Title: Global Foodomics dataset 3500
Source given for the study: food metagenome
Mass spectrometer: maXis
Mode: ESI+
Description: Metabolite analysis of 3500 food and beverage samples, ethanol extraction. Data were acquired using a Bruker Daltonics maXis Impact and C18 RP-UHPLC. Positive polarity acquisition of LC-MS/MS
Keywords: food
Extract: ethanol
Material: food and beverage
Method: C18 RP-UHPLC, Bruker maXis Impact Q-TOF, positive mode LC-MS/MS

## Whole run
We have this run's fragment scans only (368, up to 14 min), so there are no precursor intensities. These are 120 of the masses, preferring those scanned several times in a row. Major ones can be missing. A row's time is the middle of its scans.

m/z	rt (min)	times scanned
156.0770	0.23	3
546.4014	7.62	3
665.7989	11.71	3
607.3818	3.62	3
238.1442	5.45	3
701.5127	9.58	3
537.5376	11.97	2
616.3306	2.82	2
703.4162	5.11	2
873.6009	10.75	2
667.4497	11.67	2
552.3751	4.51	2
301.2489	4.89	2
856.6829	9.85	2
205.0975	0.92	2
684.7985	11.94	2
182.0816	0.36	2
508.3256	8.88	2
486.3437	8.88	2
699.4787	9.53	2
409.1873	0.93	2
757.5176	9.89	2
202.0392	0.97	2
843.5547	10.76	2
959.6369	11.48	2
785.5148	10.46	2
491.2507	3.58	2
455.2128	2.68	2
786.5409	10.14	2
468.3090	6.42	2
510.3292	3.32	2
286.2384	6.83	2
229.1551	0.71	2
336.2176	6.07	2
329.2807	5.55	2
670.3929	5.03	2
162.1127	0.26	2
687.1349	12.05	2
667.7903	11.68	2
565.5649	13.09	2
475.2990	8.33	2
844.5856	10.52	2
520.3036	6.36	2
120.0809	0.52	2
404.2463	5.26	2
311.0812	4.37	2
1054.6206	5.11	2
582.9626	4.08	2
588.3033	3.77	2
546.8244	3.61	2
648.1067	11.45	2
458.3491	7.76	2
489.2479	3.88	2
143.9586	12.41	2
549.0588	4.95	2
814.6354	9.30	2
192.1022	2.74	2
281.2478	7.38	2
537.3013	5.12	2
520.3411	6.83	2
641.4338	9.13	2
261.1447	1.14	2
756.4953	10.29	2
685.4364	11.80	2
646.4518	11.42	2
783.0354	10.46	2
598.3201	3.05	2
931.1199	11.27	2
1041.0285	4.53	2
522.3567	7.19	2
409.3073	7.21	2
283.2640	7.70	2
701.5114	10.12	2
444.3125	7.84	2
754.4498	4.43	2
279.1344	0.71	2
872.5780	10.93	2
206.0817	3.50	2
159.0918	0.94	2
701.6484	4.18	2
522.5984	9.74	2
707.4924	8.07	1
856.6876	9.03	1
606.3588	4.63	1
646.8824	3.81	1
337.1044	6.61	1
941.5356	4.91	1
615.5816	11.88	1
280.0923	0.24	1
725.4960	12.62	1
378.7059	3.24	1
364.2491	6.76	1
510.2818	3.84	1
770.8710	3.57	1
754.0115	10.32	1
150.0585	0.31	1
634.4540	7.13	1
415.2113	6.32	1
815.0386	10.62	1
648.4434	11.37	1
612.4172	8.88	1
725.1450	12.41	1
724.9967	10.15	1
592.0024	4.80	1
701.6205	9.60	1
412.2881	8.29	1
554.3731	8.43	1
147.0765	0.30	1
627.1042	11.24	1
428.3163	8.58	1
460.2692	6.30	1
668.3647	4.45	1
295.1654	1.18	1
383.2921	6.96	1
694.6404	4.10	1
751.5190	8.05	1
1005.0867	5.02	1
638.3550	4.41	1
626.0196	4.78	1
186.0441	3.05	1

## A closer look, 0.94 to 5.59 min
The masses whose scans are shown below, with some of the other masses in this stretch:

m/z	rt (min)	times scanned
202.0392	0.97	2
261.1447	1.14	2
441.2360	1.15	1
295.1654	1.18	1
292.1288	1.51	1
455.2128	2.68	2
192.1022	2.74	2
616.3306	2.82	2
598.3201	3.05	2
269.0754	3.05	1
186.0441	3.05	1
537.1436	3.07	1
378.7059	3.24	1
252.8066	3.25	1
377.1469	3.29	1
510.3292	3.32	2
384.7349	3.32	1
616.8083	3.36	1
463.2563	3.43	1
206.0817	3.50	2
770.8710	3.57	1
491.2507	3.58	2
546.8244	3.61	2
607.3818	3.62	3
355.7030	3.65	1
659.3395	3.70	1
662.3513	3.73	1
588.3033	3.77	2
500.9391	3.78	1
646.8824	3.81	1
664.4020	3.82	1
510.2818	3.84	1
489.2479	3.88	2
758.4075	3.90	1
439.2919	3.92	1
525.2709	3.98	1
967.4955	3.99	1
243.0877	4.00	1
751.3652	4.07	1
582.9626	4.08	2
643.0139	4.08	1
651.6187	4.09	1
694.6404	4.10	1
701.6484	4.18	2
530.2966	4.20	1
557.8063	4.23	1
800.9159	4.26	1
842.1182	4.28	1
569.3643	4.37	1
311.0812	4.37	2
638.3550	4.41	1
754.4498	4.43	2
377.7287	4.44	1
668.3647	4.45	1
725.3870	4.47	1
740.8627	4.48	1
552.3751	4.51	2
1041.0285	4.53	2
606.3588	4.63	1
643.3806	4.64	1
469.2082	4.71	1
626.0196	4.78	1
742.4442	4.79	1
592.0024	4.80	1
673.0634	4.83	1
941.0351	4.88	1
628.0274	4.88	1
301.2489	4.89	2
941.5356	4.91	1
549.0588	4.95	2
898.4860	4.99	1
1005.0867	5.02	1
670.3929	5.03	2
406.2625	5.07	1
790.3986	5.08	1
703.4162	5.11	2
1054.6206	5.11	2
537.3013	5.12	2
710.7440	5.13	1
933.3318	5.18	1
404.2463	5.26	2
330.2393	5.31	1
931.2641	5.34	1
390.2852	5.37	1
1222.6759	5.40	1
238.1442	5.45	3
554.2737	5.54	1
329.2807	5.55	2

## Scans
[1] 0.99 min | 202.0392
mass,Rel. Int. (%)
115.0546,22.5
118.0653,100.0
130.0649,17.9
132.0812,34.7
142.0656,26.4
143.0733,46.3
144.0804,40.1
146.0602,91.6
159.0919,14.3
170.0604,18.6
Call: No confident formula. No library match.

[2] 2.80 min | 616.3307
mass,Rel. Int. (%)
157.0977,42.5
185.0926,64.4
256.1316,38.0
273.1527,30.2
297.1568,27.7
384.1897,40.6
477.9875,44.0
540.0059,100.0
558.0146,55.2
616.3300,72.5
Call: C26H46N7O10+; most likely C26H45N7O10 as [M+H]+. No structure assigned.
Assigned peaks: 616.3300 C26H46N7O10+ (precursor) | 297.1568 C13H21N4O4+ | 273.1527 C6H21N6O6+ | 256.1316 C12H14N7+ | 185.0926 C8H13N2O3+ | 157.0977 C7H13N2O2+

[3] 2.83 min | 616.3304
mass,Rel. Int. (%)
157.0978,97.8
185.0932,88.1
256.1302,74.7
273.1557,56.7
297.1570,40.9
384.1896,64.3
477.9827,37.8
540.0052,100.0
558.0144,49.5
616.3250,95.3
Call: Fragments with one fitting formula: 157.0978 C7H13N2O2+. No confident formula. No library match.

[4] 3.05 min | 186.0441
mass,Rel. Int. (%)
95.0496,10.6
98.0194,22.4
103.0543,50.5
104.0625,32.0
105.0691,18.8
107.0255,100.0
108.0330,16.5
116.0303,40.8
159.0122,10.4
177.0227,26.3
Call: Fragments with one fitting formula: 95.0496 C6H7O+. No confident formula. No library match.

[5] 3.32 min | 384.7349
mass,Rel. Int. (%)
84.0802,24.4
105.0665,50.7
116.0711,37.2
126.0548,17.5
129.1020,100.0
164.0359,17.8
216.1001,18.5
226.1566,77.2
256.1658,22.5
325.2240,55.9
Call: Fragments with one fitting formula: 126.0548 C6H8NO2+, 116.0711 C5H10NO2+, 105.0665 C3H9N2O2+, 84.0802 C5H10N+. Commonly read as 84.0802 (lysine or pipecolate immonium), though other structures fit. No confident formula. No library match.

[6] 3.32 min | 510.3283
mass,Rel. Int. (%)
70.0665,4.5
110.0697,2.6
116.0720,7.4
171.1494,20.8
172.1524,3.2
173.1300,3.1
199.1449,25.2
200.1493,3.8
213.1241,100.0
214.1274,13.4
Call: [M+H]+ of C25H43N5O6; probably CC(C)C(N)C(=O)NC(C(=O)NC(C(=O)N1CCCC1C(=O)N1CCCC1C(=O)O)C(C)C)C(C)C or a near isomer. Class: Polypeptides.
Assigned peaks: 213.1241 C10H17N2O3+ | 199.1449 C10H19N2O2+ | 171.1494 C9H19N2O+

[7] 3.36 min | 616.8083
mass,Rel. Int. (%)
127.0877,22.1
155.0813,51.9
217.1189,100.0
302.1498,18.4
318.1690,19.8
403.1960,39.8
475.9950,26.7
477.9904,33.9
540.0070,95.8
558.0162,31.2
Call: Fragments with one fitting formula: 155.0813 C7H11N2O2+. No confident formula. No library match.

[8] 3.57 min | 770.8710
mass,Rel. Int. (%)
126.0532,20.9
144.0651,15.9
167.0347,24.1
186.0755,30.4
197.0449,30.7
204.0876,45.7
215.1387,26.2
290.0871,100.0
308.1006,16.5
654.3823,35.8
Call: Fragments with one fitting formula: 144.0651 C6H10NO3+. No confident formula. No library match.

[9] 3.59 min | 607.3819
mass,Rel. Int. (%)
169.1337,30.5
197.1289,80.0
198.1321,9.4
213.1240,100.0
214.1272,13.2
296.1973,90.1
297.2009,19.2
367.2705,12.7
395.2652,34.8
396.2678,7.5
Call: Tentatively CC(C)C(NC(=O)C1CCCN1)C(=O)NC(C(=O)NC(C(=O)N1CCCC1C(=O)N1CCCC1C(=O)O)C(C)C)C(C)C or a related isomer (C30H50N6O7, [M+H]+). Class: Polypeptides.
Assigned peaks: 395.2652 C20H35N4O4+ | 296.1973 C15H26N3O3+ | 213.1240 C10H17N2O3+ | 197.1289 C10H17N2O2+ | 169.1337 C9H17N2O+

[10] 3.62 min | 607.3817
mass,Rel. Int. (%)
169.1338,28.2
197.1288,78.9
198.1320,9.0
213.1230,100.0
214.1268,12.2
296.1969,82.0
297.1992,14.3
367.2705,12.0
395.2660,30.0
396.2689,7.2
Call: Tentatively CC(C)C(NC(=O)C1CCCN1)C(=O)NC(C(=O)NC(C(=O)N1CCCC1C(=O)N1CCCC1C(=O)O)C(C)C)C(C)C or a related isomer (C30H50N6O7, [M+H]+). Class: Polypeptides.
Assigned peaks: 395.2660 C20H35N4O4+ | 296.1969 C15H26N3O3+ | 213.1230 C10H17N2O3+ | 197.1288 C10H17N2O2+ | 169.1338 C9H17N2O+

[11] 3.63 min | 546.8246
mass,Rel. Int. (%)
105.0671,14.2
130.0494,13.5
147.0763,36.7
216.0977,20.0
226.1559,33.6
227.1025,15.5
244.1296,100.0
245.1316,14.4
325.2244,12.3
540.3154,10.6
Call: Fragments with one fitting formula: 147.0763 C5H11N2O3+, 130.0494 C5H8NO3+. No confident formula. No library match.

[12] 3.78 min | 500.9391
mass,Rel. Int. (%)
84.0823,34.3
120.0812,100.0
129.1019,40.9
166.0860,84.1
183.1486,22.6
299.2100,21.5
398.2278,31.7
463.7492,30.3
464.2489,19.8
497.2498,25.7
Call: Fragments with one fitting formula: 120.0812 C8H10N+. Commonly read as 120.0812 (phenylalanine immonium), though other structures fit. No confident formula. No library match.

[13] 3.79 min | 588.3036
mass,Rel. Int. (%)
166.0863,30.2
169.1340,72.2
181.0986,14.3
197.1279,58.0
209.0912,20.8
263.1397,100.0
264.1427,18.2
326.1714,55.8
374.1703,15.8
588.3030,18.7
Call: [M+H]+ of C29H41N5O8; probably CC(C)C(NC(=O)C1CCCN1)C(=O)NC(CCC(=O)O)C(=O)N1CCCC1C(=O)NC(Cc1ccccc1)C(=O)O or a near isomer. Class: Polypeptides.
Assigned peaks: 588.3030 C29H42N5O8+ (precursor) | 374.1703 C19H24N3O5+ | 326.1714 C15H24N3O5+ | 263.1397 C14H19N2O3+ | 209.0912 C8H11N5O2+• | 197.1279 C10H17N2O2+ | 169.1340 C9H17N2O+ | 166.0863 C9H12NO2+

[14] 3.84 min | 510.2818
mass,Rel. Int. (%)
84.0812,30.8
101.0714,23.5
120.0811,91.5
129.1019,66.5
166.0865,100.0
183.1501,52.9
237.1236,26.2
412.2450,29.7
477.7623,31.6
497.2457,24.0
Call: Fragments with one fitting formula: 120.0811 C8H10N+, 101.0714 C4H9N2O+, 84.0812 C5H10N+. Commonly read as 120.0811 (phenylalanine immonium), 84.0812 (lysine or pipecolate immonium), though other structures fit. Formula candidates: C25H40N3O8+ 0.17. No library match.

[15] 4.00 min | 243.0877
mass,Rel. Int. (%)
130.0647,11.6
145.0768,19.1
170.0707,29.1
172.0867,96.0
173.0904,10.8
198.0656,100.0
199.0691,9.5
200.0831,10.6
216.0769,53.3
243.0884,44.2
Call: lumichrome, C12H10N4O2, [M+H]+, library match (level 2). SMILES Cc1cc2nc3[nH]c(=O)[nH]c(=O)c3nc2cc1C. (Organoheterocyclic compounds > Pteridines and derivatives).
Assigned peaks: 243.0884 C12H11N4O2+ (precursor) | 216.0769 C11H10N3O2+ (HCN lost) | 198.0656 C11H8N3O+ (CH3NO lost) | 172.0867 C10H10N3+ (C2HNO2 lost) | 170.0707 C10H8N3+ (C2H3NO2 lost) | 145.0768 C9H9N2+ (C3H2N2O2 lost) | 130.0647 C9H8N+

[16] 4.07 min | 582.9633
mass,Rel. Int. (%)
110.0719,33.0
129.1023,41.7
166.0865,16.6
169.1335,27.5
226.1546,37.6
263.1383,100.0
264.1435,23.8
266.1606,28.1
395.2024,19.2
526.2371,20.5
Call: Fragments with one fitting formula: 169.1335 C9H17N2O+, 129.1023 C6H13N2O+. No confident formula. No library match.

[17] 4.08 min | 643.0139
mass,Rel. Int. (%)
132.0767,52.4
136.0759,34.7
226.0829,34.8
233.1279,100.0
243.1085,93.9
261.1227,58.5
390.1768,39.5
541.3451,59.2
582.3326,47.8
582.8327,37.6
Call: Fragments with one fitting formula: 136.0759 C8H10NO+. Commonly read as 136.0759 (tyrosine immonium), though other structures fit. No confident formula. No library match.

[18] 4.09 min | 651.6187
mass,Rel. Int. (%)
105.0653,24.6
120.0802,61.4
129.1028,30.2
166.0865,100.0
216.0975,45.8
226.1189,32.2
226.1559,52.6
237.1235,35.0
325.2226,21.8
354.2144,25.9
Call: Fragments with one fitting formula: 129.1028 C6H13N2O+, 120.0802 C8H10N+, 105.0653 C3H9N2O2+. Commonly read as 120.0802 (phenylalanine immonium), though other structures fit. No confident formula. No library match.

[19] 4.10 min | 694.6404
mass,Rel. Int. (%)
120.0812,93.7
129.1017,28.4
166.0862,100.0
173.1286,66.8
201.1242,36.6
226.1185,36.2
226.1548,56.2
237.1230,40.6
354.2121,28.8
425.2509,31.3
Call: Fragments with one fitting formula: 173.1286 C8H17N2O2+, 120.0812 C8H10N+. Commonly read as 120.0812 (phenylalanine immonium), though other structures fit. No confident formula. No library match.

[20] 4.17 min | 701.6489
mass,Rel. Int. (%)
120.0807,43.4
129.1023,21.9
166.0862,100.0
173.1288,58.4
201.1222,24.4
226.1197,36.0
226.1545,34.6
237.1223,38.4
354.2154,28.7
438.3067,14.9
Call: Fragments with one fitting formula: 173.1288 C8H17N2O2+, 129.1023 C6H13N2O+, 120.0807 C8H10N+. Commonly read as 120.0807 (phenylalanine immonium), though other structures fit. No confident formula. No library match.

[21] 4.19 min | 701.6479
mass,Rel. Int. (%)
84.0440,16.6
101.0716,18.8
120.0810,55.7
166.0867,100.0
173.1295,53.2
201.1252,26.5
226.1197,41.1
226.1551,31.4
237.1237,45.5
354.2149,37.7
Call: Fragments with one fitting formula: 166.0867 C9H12NO2+, 120.0810 C8H10N+, 101.0716 C4H9N2O+, 84.0440 C4H6NO+. Commonly read as 120.0810 (phenylalanine immonium), 84.0440 (glutamate or glutamine fragment), though other structures fit. No confident formula. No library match.

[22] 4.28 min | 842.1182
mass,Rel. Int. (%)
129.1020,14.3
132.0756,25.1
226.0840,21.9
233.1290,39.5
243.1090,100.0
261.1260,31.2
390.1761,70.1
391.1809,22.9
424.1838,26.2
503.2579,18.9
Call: No confident formula. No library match.

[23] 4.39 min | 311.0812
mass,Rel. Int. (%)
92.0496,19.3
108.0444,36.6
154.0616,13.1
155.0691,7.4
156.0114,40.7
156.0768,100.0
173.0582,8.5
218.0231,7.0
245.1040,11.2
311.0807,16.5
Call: [M+H]+ of C12H14N4O4S, probably Sulfadimethoxine, COc1cc(NS(=O)(=O)c2ccc(N)cc2)nc(OC)n1. Class: Benzene and substituted derivatives.
Assigned peaks: 311.0807 C12H15N4O4S+ (precursor) | 245.1040 C12H13N4O2+ (H2O2S lost) | 218.0231 C6H8N3O4S+ from *S(=O)(=O)Nc1cc(OC)nc(OC)n1 | 156.0768 C6H10N3O2+ from *Nc1cc(OC)nc(OC)n1 | 156.0114 C6H6NO2S+ from *S(=O)(=O)c1ccc(N)cc1 | 154.0616 C6H8N3O2+ from *Nc1cc(OC)nc(OC)n1 | 108.0444 C6H6NO+ | 92.0496 C6H6N+ from *c1ccc(N)cc1
Possible structures for C12H14N4O4S [M+H]+ (probability): Sulfadimethoxine, COc1cc(NS(=O)(=O)c2ccc(N)cc2)nc(OC)n1 79% | sulphamoprine, COc1cc(OC)nc(NS(=O)(=O)c2ccc(N)cc2)n1 9% | Sulfadoxine, COc1ncnc(NS(=O)(=O)c2ccc(N)cc2)c1OC 5% | none of these 7%

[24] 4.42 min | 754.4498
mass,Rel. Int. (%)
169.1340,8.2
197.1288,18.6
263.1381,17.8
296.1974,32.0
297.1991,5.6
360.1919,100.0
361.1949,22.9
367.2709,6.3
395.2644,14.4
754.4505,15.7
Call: C39H60N7O8+; most likely C39H59N7O8 as [M+H]+. No structure assigned. Class: Polypeptides.
Assigned peaks: 754.4505 C39H60N7O8+ (precursor) | 360.1919 C19H26N3O4+ | 296.1974 C15H26N3O3+ | 263.1381 C12H17N5O2+• | 197.1288 C10H17N2O2+ | 169.1340 C9H17N2O+
Possible structures for C39H59N7O8 [M+H]+ (probability): CC(C)C(N)C(=O)N1CCCC1C(=O)NC(C(=O)NC(C(=O)N1CCCC1C(=O)N1CCCC1C(=O)NC(Cc1ccccc1)C(=O)O)C(C)C)C(C)C (in silico) 12% | none of these 88%

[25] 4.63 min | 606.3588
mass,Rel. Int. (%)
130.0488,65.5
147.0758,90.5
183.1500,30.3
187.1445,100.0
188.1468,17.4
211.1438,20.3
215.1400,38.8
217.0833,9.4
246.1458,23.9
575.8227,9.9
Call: No confident formula. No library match.

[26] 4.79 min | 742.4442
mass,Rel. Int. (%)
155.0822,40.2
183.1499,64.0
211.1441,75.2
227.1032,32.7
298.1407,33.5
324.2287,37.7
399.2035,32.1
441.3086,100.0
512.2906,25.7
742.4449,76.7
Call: Fragments with one fitting formula: 155.0822 C7H11N2O2+. No confident formula. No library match.

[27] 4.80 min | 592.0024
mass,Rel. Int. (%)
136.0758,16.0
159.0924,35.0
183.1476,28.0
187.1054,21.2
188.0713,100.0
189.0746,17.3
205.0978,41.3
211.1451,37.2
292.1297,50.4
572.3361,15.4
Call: Fragments with one fitting formula: 159.0924 C10H11N2+, 136.0758 C8H10NO+. Commonly read as 159.0924 (tryptophan immonium), 136.0758 (tyrosine immonium), though other structures fit. No confident formula. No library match.

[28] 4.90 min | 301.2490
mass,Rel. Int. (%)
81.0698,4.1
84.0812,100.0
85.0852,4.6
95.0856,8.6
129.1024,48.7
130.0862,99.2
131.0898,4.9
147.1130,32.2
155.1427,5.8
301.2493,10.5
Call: [M+H]+ of C16H32N2O3; best candidate, uncertain: Lys-C10:0, CCCCCCCCCC(=O)NC(CCCCN)C(=O)O. Class: Carboxylic acids and derivatives.
Assigned peaks: 301.2493 C16H33N2O3+ (precursor) | 155.1427 C10H19O+ | 147.1130 C6H15N2O2+ | 130.0862 C6H12NO2+ | 129.1024 C6H13N2O+ | 95.0856 C7H11+ | 84.0812 C5H10N+ | 81.0698 C6H9+
Possible structures for C16H32N2O3 [M+H]+ (probability): Lys-C10:0, CCCCCCCCCC(=O)NC(CCCCN)C(=O)O 65% | none of these 35%

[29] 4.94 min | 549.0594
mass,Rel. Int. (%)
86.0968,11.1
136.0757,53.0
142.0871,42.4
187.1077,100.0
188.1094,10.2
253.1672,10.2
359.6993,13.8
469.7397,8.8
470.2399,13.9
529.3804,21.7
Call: Fragments with one fitting formula: 136.0757 C8H10NO+, 86.0968 C5H12N+. Commonly read as 136.0757 (tyrosine immonium), though other structures fit. No confident formula. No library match.

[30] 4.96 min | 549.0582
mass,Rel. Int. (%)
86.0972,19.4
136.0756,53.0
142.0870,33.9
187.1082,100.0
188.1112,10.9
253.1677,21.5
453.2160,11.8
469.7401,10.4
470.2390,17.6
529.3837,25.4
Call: Fragments with one fitting formula: 142.0870 C7H12NO2+, 136.0756 C8H10NO+. Commonly read as 136.0756 (tyrosine immonium), though other structures fit. No confident formula. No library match.

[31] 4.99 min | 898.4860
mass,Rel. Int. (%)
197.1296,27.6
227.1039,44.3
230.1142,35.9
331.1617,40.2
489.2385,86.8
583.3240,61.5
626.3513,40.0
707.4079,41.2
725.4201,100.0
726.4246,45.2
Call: No confident formula. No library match.

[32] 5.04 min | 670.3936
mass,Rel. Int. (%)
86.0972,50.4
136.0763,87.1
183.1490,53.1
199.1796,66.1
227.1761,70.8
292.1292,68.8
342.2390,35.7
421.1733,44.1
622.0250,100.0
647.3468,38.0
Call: Fragments with one fitting formula: 136.0763 C8H10NO+, 86.0972 C5H12N+. Commonly read as 136.0763 (tyrosine immonium), 86.0972 (leucine or isoleucine immonium), though other structures fit. No confident formula. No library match.

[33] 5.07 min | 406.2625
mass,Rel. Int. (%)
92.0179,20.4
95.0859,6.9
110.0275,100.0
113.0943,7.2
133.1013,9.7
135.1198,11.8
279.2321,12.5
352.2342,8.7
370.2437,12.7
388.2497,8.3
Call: Fragments with one fitting formula: 133.1013 C10H13+, 95.0859 C7H11+. Formula candidates: C22H37N3O2P+ 0.08. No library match.

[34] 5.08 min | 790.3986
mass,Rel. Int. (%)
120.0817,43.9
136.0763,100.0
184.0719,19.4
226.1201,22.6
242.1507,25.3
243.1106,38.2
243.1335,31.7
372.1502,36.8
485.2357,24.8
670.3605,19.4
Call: Fragments with one fitting formula: 136.0763 C8H10NO+. Commonly read as 136.0763 (tyrosine immonium), though other structures fit. No confident formula. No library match.

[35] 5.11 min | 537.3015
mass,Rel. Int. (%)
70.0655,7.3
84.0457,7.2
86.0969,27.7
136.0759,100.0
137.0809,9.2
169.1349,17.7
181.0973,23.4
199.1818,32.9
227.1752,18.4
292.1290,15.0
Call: Fragments with one fitting formula: 136.0759 C8H10NO+, 86.0969 C5H12N+, 70.0655 C4H8N+. Commonly read as 136.0759 (tyrosine immonium), 86.0969 (leucine or isoleucine immonium), though other structures fit. No confident formula. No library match.

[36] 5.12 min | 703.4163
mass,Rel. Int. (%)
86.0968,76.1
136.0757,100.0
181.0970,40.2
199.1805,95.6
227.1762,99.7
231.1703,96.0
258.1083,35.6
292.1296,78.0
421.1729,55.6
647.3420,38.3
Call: Fragments with one fitting formula: 136.0757 C8H10NO+, 86.0968 C5H12N+. Commonly read as 136.0757 (tyrosine immonium), 86.0968 (leucine or isoleucine immonium), though other structures fit. No confident formula. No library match.

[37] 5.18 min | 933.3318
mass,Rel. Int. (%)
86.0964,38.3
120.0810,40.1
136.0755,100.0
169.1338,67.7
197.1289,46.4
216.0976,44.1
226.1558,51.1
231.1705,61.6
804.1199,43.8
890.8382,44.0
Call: Fragments with one fitting formula: 169.1338 C9H17N2O+, 136.0755 C8H10NO+, 120.0810 C8H10N+, 86.0964 C5H12N+. Commonly read as 136.0755 (tyrosine immonium), 120.0810 (phenylalanine immonium), 86.0964 (leucine or isoleucine immonium), though other structures fit. No confident formula. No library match.

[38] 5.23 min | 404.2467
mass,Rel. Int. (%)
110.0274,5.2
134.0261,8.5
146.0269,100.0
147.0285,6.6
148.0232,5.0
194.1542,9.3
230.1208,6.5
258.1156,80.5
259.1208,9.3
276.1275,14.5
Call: Formula candidates: C20H38NO5S+ 0.46. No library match.

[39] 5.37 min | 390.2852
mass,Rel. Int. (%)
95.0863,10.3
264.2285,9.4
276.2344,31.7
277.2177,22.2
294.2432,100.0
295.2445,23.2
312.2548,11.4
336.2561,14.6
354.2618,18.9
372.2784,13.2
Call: Ion formula probably C20H40NO6+.

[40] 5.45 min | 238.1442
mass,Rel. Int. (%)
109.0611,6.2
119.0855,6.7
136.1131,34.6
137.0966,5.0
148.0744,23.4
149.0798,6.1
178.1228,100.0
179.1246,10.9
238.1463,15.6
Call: C13H20NO3+; most likely C13H19NO3 as [M+H]+. No structure assigned. This scan alone may not settle the call.
Assigned peaks: 238.1463 C13H20NO3+ (precursor) | 178.1228 C11H16NO+ (C2H4O2 lost) | 137.0966 C9H13O+ | 136.1131 C9H14N+ | 119.0855 C9H11+

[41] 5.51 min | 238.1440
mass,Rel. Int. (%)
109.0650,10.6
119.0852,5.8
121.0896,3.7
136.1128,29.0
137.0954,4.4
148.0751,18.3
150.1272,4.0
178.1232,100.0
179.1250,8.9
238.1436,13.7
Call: C13H20NO3+; most likely C13H19NO3 as [M+H]+. No structure assigned.
Assigned peaks: 238.1436 C13H20NO3+ (precursor) | 178.1232 C11H16NO+ (C2H4O2 lost) | 150.1272 C10H16N+ (C3H4O3 lost) | 148.0751 C9H10NO+ (C4H10O2 lost) | 137.0954 C9H13O+ | 136.1128 C9H14N+ | 119.0852 C9H11+ | 109.0650 C7H9O+

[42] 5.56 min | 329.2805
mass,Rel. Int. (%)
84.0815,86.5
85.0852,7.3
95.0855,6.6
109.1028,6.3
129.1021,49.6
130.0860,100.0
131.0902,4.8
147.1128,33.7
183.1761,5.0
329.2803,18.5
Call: Tentatively Lauroyl Lysine, CCCCCCCCCCCC(=O)NCCCCC(N)C(=O)O or a related isomer (C18H36N2O3, [M+H]+). Class: Carboxylic acids and derivatives.
Assigned peaks: 329.2803 C18H37N2O3+ (precursor) | 147.1128 C6H15N2O2+ | 130.0860 C6H12NO2+ | 129.1021 C6H13N2O+ | 95.0855 C7H11+ | 84.0815 C5H10N+

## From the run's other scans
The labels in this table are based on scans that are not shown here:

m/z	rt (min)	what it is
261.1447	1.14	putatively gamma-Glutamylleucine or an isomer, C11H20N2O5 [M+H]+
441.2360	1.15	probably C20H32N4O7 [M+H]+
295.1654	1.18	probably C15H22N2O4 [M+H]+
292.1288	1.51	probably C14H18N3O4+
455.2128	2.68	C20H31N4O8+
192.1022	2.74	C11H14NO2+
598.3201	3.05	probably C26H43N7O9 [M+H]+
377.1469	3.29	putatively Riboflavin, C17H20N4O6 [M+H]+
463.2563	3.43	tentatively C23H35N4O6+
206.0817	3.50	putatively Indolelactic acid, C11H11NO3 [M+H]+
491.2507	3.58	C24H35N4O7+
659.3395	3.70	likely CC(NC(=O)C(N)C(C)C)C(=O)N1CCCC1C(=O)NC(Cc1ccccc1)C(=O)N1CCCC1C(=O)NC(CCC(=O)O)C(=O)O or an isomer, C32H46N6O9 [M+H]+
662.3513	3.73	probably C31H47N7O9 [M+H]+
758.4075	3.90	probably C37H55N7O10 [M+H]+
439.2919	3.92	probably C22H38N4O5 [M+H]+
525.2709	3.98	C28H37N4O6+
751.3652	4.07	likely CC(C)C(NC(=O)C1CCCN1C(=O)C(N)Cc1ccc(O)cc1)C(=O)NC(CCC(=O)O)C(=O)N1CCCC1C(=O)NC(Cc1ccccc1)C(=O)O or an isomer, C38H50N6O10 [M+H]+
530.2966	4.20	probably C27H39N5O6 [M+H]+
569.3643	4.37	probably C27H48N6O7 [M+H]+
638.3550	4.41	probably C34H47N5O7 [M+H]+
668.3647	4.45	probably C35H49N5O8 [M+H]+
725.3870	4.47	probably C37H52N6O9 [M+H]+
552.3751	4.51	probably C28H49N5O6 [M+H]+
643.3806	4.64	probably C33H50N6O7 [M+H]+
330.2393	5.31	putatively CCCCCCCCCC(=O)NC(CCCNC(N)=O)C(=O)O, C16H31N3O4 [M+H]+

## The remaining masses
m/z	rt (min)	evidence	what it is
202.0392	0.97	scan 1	unlabelled
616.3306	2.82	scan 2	probably C26H45N7O10 [M+H]+
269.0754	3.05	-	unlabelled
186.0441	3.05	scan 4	unlabelled
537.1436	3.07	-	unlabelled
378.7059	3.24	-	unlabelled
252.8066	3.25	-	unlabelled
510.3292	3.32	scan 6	likely CC(C)C(N)C(=O)NC(C(=O)NC(C(=O)N1CCCC1C(=O)N1CCCC1C(=O)O)C(C)C)C(C)C or an isomer, C25H43N5O6 [M+H]+
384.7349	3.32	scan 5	unlabelled
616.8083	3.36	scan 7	unlabelled
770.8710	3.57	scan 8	unlabelled
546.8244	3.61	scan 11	unlabelled
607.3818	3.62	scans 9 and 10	tentatively CC(C)C(NC(=O)C1CCCN1)C(=O)NC(C(=O)NC(C(=O)N1CCCC1C(=O)N1CCCC1C(=O)O)C(C)C)C(C)C or an isomer, C30H50N6O7 [M+H]+
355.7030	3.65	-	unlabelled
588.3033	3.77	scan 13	likely CC(C)C(NC(=O)C1CCCN1)C(=O)NC(CCC(=O)O)C(=O)N1CCCC1C(=O)NC(Cc1ccccc1)C(=O)O or an isomer, C29H41N5O8 [M+H]+
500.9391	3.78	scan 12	unlabelled
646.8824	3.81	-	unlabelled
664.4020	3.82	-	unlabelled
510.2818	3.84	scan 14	unlabelled
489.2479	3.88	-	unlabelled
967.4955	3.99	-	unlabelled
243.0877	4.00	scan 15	putatively lumichrome, C12H10N4O2 [M+H]+
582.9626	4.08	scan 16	unlabelled
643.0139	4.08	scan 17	unlabelled
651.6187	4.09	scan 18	unlabelled
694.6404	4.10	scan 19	unlabelled
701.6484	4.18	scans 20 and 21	unlabelled
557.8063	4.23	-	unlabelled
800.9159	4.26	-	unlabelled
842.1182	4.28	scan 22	unlabelled
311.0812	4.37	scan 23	likely Sulfadimethoxine, C12H14N4O4S [M+H]+, often an added standard
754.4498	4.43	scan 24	probably C39H59N7O8 [M+H]+
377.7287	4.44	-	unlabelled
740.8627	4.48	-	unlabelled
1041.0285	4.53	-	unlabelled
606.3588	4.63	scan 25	unlabelled
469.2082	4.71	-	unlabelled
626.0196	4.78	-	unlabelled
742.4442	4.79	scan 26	unlabelled
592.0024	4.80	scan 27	unlabelled
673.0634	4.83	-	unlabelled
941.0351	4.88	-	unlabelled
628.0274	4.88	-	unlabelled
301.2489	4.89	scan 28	tentatively Lys-C10:0, C16H32N2O3 [M+H]+
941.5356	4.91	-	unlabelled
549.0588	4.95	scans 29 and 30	unlabelled
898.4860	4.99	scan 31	unlabelled
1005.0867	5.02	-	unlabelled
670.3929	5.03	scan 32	unlabelled
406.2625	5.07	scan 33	unlabelled
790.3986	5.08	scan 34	unlabelled
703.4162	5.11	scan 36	unlabelled
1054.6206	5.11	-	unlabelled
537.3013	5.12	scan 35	unlabelled
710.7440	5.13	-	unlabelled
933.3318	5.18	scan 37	unlabelled
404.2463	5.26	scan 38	unlabelled
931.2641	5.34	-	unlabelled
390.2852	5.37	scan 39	tentatively C20H40NO6+
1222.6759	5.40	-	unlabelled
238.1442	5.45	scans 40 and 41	probably C13H19NO3 [M+H]+
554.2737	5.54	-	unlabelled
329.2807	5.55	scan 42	tentatively Lauroyl Lysine or an isomer, C18H36N2O3 [M+H]+